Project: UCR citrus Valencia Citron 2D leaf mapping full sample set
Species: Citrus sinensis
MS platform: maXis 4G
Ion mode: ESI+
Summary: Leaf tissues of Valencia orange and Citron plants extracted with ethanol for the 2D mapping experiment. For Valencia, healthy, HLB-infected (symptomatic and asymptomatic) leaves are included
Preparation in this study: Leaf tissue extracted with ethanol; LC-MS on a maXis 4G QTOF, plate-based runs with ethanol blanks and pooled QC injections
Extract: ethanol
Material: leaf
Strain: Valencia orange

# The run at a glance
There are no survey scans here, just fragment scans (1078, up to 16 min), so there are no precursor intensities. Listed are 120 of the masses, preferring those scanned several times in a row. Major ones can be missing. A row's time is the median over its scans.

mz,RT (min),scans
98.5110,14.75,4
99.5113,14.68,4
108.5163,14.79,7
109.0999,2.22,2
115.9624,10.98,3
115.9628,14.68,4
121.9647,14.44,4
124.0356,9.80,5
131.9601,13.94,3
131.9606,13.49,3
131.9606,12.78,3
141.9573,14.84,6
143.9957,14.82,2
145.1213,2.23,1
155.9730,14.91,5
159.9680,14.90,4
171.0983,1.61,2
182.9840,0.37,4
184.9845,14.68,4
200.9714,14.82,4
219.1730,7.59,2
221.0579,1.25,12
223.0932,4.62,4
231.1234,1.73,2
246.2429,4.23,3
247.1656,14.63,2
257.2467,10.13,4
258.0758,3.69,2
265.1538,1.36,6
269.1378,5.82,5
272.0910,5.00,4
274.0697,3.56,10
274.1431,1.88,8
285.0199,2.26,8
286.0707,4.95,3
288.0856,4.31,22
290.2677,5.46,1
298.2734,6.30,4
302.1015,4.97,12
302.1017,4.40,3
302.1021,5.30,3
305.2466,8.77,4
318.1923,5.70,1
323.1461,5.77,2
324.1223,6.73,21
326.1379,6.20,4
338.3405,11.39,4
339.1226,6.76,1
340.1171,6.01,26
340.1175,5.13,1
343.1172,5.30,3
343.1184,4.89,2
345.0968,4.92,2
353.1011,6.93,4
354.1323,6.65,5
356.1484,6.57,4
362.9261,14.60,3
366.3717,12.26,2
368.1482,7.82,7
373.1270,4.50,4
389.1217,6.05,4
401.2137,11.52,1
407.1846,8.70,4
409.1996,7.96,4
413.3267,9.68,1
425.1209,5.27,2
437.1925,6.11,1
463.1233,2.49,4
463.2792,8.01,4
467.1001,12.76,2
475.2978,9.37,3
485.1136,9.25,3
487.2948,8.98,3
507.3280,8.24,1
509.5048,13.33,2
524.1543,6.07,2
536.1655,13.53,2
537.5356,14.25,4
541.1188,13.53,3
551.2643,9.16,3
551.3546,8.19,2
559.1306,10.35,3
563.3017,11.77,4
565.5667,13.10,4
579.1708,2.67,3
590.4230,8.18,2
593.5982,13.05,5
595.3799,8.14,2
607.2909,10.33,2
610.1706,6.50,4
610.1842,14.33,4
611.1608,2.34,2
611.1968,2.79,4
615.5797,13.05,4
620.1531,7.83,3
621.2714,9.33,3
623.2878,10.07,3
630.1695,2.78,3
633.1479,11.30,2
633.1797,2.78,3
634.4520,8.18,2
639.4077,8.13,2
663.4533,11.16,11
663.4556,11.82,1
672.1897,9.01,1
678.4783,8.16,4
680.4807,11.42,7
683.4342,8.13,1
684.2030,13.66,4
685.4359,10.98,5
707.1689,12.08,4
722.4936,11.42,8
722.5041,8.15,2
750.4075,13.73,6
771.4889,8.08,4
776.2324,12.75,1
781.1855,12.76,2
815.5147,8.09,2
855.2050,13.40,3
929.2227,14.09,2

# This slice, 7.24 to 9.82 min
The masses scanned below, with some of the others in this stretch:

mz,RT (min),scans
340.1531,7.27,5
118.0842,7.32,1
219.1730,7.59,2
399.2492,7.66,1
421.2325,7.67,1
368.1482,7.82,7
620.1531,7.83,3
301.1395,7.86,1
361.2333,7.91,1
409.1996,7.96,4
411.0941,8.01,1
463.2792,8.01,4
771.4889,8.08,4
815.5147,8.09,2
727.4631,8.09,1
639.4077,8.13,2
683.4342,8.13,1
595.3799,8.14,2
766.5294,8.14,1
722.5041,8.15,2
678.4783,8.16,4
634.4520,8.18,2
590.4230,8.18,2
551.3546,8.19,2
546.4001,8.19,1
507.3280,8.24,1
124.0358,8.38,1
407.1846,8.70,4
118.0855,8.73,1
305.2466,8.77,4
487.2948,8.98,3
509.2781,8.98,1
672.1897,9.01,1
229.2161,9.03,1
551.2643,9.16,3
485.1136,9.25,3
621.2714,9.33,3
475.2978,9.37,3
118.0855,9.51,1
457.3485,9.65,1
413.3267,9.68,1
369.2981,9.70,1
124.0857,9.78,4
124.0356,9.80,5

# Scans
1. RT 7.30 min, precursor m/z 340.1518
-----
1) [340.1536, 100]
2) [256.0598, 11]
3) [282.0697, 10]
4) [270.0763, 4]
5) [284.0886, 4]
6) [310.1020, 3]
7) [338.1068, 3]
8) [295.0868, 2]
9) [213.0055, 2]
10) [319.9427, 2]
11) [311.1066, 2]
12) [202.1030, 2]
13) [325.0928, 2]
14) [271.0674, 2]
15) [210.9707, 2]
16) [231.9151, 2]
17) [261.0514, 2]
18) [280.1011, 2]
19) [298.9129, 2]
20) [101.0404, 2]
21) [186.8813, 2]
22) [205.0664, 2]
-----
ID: Tentative composition C18H23NNaO4+.

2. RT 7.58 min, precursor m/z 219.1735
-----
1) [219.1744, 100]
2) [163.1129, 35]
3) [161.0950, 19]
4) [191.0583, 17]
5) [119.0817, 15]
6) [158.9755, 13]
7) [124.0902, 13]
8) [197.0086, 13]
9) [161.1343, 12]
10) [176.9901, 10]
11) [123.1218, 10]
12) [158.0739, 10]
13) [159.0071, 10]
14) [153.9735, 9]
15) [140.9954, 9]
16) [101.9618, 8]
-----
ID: Likely formula C15H22O ([M+H]+, ion C15H23O+).

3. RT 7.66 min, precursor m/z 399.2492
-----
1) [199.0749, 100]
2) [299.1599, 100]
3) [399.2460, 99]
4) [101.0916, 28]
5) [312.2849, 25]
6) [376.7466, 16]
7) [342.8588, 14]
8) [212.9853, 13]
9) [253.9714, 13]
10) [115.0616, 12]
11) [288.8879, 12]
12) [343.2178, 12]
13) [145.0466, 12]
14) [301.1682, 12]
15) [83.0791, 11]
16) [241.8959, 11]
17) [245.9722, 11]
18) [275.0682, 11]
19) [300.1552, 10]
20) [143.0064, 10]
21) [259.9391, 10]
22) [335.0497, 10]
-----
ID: Tentative composition C18H40O7P+.

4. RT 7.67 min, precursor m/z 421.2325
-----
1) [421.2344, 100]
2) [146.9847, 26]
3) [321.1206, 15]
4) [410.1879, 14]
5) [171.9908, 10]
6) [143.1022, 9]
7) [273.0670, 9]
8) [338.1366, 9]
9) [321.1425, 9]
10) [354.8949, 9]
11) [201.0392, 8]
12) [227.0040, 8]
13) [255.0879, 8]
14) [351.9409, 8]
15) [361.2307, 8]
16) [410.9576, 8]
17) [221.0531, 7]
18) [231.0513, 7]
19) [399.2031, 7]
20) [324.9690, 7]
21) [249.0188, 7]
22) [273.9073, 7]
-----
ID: [M+Na]+ of C18H39O7P; best candidate, uncertain: Tri(butoxyethyl)phosphate, CCCCOCCOP(=O)(OCCOCCCC)OCCOCCCC.

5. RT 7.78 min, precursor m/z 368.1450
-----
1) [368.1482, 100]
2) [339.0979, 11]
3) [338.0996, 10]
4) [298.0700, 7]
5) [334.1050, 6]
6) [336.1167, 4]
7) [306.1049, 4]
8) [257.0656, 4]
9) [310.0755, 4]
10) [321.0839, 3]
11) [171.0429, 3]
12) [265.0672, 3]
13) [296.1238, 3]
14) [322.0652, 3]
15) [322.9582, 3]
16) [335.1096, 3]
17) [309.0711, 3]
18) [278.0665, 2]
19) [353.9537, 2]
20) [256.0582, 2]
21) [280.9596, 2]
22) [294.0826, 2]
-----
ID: Precursor loses CH4O to 336.1167, C3H9N to 309.0711.

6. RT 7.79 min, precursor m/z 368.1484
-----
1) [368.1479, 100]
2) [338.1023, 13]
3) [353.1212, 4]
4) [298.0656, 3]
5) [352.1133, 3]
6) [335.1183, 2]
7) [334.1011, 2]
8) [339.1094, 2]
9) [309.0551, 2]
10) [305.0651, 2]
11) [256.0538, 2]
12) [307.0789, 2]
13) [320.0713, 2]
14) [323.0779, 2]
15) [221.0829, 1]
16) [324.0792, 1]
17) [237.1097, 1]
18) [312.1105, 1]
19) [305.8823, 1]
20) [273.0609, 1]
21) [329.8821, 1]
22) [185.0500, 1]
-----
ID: Likely formula C21H21NO5 ([M+H]+, ion C21H22NO5+).

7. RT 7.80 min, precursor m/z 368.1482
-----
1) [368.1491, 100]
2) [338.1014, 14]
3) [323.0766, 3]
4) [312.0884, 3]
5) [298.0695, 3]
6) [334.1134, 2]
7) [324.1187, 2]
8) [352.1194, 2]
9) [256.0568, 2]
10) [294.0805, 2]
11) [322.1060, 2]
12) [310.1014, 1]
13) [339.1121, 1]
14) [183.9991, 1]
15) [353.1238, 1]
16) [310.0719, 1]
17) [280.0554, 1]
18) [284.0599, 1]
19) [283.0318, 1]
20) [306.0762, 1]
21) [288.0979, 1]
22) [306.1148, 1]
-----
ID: Likely formula C21H21NO5 ([M+H]+, ion C21H22NO5+). Estimated probability 0.92.
Fragment ions: 368.1491 C21H22NO5+ precursor | 352.1194 C20H18NO5+ | 338.1014 C19H16NO5+ | 322.1060 C19H16NO4+ | 312.0884 C17H14NO5+ | 310.0719 C17H12NO5+ | 306.0762 C18H12NO4+ | 298.0695 C16H12NO5+

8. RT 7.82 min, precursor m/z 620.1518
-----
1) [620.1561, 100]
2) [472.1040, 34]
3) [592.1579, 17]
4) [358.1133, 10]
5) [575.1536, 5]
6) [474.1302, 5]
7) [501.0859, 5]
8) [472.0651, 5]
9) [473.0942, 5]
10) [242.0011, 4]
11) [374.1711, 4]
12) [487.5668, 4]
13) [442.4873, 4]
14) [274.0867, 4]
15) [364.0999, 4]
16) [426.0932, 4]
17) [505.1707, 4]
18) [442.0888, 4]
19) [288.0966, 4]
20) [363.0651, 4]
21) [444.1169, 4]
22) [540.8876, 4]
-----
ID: Precursor loses CO to 592.1579, C6H8O6 to 444.1169.

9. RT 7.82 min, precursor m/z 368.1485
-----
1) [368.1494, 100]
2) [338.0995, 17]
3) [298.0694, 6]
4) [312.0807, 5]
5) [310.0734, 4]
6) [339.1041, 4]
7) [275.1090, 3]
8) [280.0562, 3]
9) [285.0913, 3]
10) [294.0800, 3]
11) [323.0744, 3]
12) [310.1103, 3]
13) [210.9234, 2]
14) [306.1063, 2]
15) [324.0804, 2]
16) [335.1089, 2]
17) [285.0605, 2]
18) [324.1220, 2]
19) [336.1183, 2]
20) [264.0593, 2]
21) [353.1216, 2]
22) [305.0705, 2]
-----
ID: Likely formula C21H21NO5 ([M+H]+, ion C21H22NO5+).

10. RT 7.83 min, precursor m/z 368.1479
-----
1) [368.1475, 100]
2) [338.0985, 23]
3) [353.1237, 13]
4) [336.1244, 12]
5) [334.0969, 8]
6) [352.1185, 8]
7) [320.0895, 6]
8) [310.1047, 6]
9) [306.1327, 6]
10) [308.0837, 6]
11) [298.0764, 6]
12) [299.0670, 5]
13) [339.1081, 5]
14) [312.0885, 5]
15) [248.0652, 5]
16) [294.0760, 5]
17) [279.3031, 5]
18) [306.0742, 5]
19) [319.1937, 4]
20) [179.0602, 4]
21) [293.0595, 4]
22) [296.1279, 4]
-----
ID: Likely formula C21H21NO5 ([M+H]+, ion C21H22NO5+). Estimated probability 0.74.
Fragment ions: 368.1475 C21H22NO5+ precursor | 352.1185 C20H18NO5+ | 338.0985 C19H16NO5+ | 336.1244 C20H18NO4+ | 320.0895 C19H14NO4+ | 310.1047 C18H16NO4+ | 306.0742 C18H12NO4+ | 296.1279 C18H18NO3+ | 294.0760 C17H12NO4+
Structure candidates for C21H21NO5 [M+H]+, most likely first: Oxypalmatine, COc1cc2c(cc1OC)-c1cc3ccc(OC)c(OC)c3c(=O)n1CC2: 0.09 | COc1ccc2cc3n(c(=O)c2c1)CCc1c-3cc(OC)c(OC)c1OC: 0.03 | not listed: 0.88

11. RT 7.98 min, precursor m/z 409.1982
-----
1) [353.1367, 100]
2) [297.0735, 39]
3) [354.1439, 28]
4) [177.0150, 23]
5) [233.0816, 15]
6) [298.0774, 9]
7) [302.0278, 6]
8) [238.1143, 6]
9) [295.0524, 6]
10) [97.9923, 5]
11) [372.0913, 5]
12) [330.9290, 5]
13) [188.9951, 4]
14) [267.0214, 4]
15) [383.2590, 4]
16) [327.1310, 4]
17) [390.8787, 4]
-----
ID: Likely formula C25H28O5 ([M+H]+, ion C25H29O5+). Estimated probability 0.76.
Fragment ions: 353.1367 C21H21O5+ | 297.0735 C17H13O5+ | 233.0816 C13H13O4+
Structure candidates for C25H28O5 [M+H]+, most likely first: 6,8-Diprenylnaringenin, CC(C)=CCc1c(O)c(CC=C(C)C)c2c(c1O)C(=O)CC(c1ccc(O)cc1)O2: 0.10 | not listed: 0.90

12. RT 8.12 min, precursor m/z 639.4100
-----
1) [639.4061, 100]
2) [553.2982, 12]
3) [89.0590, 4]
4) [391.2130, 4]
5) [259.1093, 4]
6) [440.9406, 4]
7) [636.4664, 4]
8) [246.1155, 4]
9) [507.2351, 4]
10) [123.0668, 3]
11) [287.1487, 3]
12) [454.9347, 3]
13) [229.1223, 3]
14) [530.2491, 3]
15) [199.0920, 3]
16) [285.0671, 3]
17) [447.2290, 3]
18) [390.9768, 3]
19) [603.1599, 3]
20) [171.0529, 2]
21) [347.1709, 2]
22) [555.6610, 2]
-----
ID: Tentative composition C33H60NaO10+. A better scan would help confirm this.

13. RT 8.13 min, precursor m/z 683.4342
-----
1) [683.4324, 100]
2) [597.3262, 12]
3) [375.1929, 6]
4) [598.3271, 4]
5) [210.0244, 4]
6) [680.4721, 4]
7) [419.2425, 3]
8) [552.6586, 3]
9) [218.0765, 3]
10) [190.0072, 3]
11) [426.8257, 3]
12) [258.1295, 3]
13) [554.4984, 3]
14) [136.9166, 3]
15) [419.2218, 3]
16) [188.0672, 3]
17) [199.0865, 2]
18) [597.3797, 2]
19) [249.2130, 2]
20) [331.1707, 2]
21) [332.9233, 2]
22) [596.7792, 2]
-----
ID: Tentative composition C35H64NaO11+. Another ion of the same compound would help confirm this.

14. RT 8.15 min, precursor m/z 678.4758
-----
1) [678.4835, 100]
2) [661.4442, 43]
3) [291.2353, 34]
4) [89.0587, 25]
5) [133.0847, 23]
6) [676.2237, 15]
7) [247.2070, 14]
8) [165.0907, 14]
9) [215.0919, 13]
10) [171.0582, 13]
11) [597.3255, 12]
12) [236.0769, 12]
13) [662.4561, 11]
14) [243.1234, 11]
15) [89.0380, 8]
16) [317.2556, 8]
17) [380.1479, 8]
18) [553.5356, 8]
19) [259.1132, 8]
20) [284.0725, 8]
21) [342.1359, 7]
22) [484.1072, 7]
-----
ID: Precursor loses NH3 to 661.4442.

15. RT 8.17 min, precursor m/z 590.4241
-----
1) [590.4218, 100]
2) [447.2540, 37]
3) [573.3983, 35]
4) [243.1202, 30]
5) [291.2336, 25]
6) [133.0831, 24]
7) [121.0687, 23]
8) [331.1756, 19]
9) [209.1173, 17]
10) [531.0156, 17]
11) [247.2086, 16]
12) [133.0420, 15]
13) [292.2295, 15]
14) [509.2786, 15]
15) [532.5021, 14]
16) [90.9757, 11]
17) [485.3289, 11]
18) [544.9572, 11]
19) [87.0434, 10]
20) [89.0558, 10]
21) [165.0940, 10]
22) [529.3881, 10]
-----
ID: Ion formula C31H60NO9+; adduct and structure open. A better scan would help confirm this.

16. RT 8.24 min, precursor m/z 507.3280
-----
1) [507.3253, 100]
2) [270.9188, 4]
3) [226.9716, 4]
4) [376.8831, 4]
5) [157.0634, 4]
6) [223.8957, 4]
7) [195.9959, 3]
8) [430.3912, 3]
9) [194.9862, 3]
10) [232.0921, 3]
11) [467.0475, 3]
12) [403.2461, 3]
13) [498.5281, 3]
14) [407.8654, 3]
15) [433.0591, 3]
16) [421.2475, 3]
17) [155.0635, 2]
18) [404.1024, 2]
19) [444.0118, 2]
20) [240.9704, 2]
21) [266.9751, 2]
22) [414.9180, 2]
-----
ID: Ion formula C27H48NaO7+; adduct and structure open. Another ion of the same compound would help confirm this.

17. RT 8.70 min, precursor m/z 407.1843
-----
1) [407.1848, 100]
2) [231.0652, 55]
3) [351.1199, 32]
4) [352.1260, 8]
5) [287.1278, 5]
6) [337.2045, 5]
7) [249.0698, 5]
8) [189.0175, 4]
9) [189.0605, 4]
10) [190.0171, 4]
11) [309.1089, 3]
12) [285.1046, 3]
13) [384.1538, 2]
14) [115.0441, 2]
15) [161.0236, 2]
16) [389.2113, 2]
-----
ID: Likely formula C25H26O5 ([M+H]+, ion C25H27O5+). Estimated probability 0.82.
Fragment ions: 407.1848 C25H27O5+ precursor | 351.1199 C21H19O5+ | 309.1089 C19H17O4+ | 287.1278 C17H19O4+ | 231.0652 C13H11O4+ | 161.0236 C9H5O3+
Structure candidates for C25H26O5 [M+H]+, most likely first: Erythrisenegalone, CC(C)=CCc1c(O)c2c(c3c1OC(C)(C)C=C3)OC(c1ccc(O)cc1)CC2=O: 0.08 | CC(C)=CCc1c(O)c(C(=O)C=Cc2ccc(O)cc2)c(O)c2c1OC(C)(C)C=C2: 0.04 | lupinifolin, CC(C)=CCc1c2c(c(O)c3c1OC(c1ccc(O)cc1)CC3=O)C=CC(C)(C)O2: 0.04 | minimiflorin, CC(C)=CCc1c2c(c(O)c3c1OC(c1ccccc1O)CC3=O)C=CC(C)(C)O2: 0.04 | Xanthohumol E, CC(C)=CCc1c(O)c2c(c(C(=O)C=Cc3ccc(O)cc3)c1O)OC(C)(C)C=C2: 0.03 | not listed: 0.77

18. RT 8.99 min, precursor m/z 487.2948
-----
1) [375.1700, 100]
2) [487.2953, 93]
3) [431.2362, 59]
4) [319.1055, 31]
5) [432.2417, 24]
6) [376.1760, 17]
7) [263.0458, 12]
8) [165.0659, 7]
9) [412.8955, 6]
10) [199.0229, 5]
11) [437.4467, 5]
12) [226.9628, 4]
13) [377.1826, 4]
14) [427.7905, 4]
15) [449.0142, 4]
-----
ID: [M+H]+ of C29H43O4P; best candidate, uncertain: CC(C)(C)c1cc2c(c(C(C)(C)C)c1)OP(=O)(O)Oc1c(cc(C(C)(C)C)cc1C(C)(C)C)C2. Estimated probability 0.54.
Fragment ions: 487.2953 C29H44O4P+ precursor | 431.2362 C25H36O4P+ | 375.1700 C21H28O4P+ | 263.0458 C13H12O4P+ | 165.0659 C6H14O3P+
Structure candidates for C29H43O4P [M+H]+, most likely first: CC(C)(C)c1cc2c(c(C(C)(C)C)c1)OP(=O)(O)Oc1c(cc(C(C)(C)C)cc1C(C)(C)C)C2: 0.54 | COP1(=O)Oc2c(cc(C(C)(C)C)cc2C(C)(C)C)-c2cc(C(C)(C)C)cc(C(C)(C)C)c2O1: 0.03 | CC(C)(C)c1cc(C(C)(C)C)c2cc1Cc1cc(c(C(C)(C)C)cc1C(C)(C)C)OP(=O)(O)O2: 0.03 | not listed: 0.40

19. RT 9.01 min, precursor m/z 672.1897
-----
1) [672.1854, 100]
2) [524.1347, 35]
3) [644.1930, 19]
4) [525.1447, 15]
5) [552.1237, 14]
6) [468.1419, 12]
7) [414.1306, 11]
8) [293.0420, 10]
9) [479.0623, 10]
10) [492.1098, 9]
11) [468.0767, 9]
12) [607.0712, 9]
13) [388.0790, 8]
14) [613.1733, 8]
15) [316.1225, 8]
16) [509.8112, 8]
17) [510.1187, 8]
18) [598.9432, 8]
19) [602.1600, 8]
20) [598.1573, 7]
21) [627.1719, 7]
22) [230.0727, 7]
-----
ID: Precursor loses CO to 644.1930. Formula candidates: C32H34NO15+, score 0.11.

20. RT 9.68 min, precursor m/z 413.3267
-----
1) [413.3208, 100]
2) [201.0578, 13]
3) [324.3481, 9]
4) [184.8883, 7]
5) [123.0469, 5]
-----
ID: Tentative composition C22H46NaO5+. Another ion of the same compound would help confirm this.

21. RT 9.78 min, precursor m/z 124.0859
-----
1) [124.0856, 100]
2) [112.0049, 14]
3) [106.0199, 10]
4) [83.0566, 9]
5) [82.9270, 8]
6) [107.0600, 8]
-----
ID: Ion formula C6H10N3+; adduct and structure open. A better scan would help confirm this.

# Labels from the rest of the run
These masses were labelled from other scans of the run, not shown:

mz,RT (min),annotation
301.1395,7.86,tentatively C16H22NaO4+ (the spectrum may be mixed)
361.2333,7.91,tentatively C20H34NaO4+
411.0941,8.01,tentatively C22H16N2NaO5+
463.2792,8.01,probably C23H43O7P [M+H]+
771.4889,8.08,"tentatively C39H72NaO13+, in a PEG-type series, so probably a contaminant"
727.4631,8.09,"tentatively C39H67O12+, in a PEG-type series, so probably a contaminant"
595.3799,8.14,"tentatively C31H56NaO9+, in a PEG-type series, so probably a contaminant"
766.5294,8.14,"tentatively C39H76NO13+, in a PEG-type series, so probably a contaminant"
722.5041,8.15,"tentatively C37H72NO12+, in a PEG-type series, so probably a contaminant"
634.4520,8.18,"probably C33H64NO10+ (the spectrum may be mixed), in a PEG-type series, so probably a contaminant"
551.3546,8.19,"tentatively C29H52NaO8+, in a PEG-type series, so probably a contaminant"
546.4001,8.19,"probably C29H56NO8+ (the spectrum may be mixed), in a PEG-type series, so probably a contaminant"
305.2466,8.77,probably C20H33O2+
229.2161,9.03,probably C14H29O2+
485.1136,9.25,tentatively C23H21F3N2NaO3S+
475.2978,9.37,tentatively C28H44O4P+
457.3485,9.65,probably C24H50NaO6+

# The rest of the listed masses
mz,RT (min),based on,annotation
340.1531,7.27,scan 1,tentatively C18H23NNaO4+
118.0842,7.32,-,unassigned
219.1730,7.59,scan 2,probably C15H22O [M+H]+
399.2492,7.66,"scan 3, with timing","probably [M+H]+ of the molecule that gives 421.2325 (tentatively Tri(butoxyethyl)phosphate), usually a lab contaminant"
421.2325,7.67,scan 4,"tentatively Tri(butoxyethyl)phosphate, C18H39O7P [M+Na]+, usually a lab contaminant"
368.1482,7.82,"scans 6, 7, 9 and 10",probably C21H21NO5 [M+H]+
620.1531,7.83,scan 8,unassigned
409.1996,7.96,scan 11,probably C25H28O5 [M+H]+
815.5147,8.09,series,"likely a PEG-type polymer or detergent, in a series with steps of C2H4O"
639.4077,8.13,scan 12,"tentatively C33H60NaO10+, in a PEG-type series, so probably a contaminant"
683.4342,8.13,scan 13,"tentatively C35H64NaO11+, in a PEG-type series, so probably a contaminant"
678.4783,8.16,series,"likely a PEG-type polymer or detergent, in a series with steps of C2H4O"
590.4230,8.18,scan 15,"probably C31H60NO9+, in a PEG-type series, so probably a contaminant"
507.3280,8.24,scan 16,"probably C27H48NaO7+, in a PEG-type series, so probably a contaminant"
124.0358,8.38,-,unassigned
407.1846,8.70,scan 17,probably C25H26O5 [M+H]+
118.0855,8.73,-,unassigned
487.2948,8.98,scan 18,"tentatively CC(C)(C)c1cc2c(c(C(C)(C)C)c1)OP(=O)(O)Oc1c(cc(C(C)(C)C)cc1C(C)(C)C)C2, C29H43O4P [M+H]+, usually a lab contaminant"
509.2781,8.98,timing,"probably [M+Na]+ of the molecule that gives 487.2948 (C29H43O4P), usually a lab contaminant"
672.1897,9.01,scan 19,unassigned
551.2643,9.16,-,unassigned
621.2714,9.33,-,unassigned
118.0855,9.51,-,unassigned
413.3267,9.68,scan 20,tentatively C22H46NaO5+
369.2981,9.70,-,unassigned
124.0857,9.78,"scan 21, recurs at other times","probably C6H10N3+ (perhaps background, or a peak's tail)"
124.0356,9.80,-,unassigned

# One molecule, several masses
- At 7.67 min, 2 masses probably come from one molecule, tentatively Tri(butoxyethyl)phosphate (C18H39O7P), usually a lab contaminant: 421.2325 [M+Na]+ and 399.2492 [M+H]+.
- At 8.98 min, 2 masses probably come from one molecule, tentatively CC(C)(C)c1cc2c(c(C(C)(C)C)c1)OP(=O)(O)Oc1c(cc(C(C)(C)C)cc1C(C)(C)C)C2 (C29H43O4P), usually a lab contaminant: 487.2948 [M+H]+ and 509.2781 [M+Na]+.